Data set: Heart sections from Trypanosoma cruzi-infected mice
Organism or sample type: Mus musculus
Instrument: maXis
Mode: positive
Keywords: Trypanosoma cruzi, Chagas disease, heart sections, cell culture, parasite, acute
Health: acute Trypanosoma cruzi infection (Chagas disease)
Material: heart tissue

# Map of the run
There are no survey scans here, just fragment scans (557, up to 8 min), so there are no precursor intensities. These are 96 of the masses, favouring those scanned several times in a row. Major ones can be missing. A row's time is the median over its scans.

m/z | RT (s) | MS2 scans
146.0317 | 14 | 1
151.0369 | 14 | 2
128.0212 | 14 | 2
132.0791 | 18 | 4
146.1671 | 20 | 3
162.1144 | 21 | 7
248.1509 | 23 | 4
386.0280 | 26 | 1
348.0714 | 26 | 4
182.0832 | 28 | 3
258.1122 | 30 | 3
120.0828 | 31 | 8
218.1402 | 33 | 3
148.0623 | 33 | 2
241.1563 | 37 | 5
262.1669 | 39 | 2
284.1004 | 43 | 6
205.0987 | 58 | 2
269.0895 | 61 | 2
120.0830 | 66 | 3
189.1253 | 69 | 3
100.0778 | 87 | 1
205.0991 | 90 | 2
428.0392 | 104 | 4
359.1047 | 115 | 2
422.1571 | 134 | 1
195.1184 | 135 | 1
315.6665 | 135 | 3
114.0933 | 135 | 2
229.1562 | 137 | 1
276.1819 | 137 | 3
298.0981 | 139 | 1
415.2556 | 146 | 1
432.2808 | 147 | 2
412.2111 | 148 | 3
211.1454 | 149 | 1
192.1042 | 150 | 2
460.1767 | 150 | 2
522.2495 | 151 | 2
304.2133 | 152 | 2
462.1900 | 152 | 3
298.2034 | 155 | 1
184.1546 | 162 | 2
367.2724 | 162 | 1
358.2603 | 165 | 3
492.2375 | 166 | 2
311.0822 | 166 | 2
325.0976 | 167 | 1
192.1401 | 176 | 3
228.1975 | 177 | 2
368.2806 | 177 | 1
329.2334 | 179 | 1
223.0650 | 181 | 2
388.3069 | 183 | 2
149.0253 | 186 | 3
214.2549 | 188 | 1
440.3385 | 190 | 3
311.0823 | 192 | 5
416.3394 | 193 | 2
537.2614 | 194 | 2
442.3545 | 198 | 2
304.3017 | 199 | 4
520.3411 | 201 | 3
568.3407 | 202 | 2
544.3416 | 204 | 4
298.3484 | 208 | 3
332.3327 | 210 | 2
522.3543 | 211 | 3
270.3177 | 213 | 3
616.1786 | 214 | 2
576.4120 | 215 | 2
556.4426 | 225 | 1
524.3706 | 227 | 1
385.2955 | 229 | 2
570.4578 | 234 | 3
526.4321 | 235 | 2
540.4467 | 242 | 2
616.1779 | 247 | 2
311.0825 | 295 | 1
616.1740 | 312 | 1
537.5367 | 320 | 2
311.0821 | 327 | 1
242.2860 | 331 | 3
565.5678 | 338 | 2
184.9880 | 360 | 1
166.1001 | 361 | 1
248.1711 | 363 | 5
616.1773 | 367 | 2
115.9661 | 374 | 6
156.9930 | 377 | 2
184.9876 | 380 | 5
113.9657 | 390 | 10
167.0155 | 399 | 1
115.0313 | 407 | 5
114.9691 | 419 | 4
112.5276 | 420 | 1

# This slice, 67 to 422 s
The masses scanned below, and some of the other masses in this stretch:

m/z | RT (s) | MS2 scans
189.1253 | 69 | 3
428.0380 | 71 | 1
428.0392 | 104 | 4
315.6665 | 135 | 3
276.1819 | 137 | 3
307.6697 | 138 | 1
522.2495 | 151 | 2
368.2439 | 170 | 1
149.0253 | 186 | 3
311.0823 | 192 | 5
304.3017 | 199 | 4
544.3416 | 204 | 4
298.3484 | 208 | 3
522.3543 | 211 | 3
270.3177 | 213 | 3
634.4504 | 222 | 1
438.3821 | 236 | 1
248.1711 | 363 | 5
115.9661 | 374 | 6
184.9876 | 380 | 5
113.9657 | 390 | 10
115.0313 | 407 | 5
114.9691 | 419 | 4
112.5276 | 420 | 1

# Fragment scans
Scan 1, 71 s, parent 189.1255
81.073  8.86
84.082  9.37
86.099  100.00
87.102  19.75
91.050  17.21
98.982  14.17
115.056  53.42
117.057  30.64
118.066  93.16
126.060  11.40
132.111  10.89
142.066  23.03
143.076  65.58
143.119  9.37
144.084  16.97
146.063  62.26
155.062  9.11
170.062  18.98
Ion formula probably C8H17N2O3+. This scan alone may not settle the call. Some main peaks are unassigned, so the spectrum may be mixed.

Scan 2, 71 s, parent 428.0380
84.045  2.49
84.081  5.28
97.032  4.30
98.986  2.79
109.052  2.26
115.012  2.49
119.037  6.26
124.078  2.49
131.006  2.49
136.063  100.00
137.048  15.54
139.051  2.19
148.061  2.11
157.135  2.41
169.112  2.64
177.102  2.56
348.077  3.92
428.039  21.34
Tentatively Adenosine 3',5'-diphosphate, Nc1ncnc2c1ncn2C1OC(COP(=O)(O)O)C(OP(=O)(O)O)C1O or a related isomer (C10H15N5O10P2, [M+H]+). Confidence 0.69.
Peak formulas, by exact mass:
428.039: C10H16N5O10P2+ precursor
84.081: C5H10N+
Possible structures for C10H15N5O10P2 [M+H]+ (probability):
Adenosine 3',5'-diphosphate, Nc1ncnc2c1ncn2C1OC(COP(=O)(O)O)C(OP(=O)(O)O)C1O (0.11)
Adenosine 5'-diphosphate, Nc1ncnc2c1ncn2C1OC(COP(=O)(O)OP(=O)(O)O)C(O)C1O (0.06)
adenosine-2'-5'-diphosphate, Nc1ncnc2c1ncn2C1OC(COP(=O)(O)O)C(O)C1OP(=O)(O)O (0.06)
Nc1ncnc2c1ncn2C1OC(C(O)P(=O)(O)OP(=O)(O)O)C(O)C1O (0.04)
Nc1ncnc2c1ncn2C1(P(=O)(O)O)OC(COP(=O)(O)O)C(O)C1O (0.03)
something else (0.70)

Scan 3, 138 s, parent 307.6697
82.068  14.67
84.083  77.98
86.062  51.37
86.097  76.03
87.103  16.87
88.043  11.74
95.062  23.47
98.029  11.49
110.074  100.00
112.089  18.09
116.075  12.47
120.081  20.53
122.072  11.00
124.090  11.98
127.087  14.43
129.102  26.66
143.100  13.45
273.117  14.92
By mass alone: 86.097 C5H12N+. Commonly read as 86.097 (leucine or isoleucine immonium), though other structures fit.

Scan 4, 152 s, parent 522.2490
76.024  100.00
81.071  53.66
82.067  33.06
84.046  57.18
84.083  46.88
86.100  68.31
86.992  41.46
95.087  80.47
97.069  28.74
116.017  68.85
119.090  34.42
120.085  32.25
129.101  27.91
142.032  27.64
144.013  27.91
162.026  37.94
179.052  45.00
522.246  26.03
By mass alone: 84.083 C5H10N+, 82.067 C5H8N+, 81.071 C6H9+. Commonly read as 84.083 (lysine or pipecolate immonium), though other structures fit.

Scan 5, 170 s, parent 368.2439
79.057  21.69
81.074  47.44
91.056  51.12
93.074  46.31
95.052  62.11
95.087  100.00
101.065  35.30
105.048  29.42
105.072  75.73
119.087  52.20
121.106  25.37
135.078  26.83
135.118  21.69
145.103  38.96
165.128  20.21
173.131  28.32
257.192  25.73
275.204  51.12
C20H34NO5+; most likely C20H30O5 as [M+NH4]+. No structure assigned. Some main peaks are unassigned, so the spectrum may be mixed.

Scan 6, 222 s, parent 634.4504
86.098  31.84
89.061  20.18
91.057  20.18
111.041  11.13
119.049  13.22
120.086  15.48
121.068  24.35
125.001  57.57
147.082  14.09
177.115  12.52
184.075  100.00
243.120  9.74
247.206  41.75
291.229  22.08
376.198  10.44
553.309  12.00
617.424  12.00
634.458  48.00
Losses from the precursor: NH3 to 617.424. By mass alone: 89.061 C4H9O2+, 86.098 C5H12N+. Commonly read as 89.061 (polyethylene glycol unit), though other structures fit.

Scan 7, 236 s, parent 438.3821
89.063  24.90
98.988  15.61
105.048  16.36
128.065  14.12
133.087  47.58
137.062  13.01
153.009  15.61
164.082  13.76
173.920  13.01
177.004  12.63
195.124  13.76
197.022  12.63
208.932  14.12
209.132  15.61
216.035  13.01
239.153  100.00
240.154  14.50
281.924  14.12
Ion formula C23H52NO6+; adduct and structure open. This scan alone may not settle the call.

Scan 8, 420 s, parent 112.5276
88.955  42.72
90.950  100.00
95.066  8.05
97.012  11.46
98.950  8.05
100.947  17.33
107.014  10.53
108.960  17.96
Likely inorganic or metal-containing ion. Confidence 0.80.

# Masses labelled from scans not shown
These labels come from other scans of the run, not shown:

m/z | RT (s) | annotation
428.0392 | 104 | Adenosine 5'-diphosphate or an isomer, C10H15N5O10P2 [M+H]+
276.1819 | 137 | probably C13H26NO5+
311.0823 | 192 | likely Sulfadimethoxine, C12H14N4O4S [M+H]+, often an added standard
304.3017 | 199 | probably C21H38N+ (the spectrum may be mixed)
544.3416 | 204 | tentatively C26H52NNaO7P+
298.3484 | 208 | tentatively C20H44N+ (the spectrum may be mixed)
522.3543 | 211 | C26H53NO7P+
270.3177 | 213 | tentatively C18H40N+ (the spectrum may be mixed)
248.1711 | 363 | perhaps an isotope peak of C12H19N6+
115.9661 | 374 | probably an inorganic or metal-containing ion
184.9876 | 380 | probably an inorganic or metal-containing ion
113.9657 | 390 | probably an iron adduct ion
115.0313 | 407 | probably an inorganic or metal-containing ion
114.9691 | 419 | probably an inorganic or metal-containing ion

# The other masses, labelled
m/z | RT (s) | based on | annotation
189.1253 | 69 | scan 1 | tentatively C8H17N2O3+ (the spectrum may be mixed)
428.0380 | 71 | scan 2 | tentatively Adenosine 3',5'-diphosphate or an isomer, C10H15N5O10P2 [M+H]+
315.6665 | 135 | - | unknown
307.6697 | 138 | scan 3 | unknown
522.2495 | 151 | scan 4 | unknown
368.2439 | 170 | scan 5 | probably C20H30O5 [M+NH4]+ (the spectrum may be mixed)
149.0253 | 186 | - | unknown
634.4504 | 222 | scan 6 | unknown
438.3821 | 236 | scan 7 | probably C23H52NO6+
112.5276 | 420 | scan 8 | probably an inorganic or metal-containing ion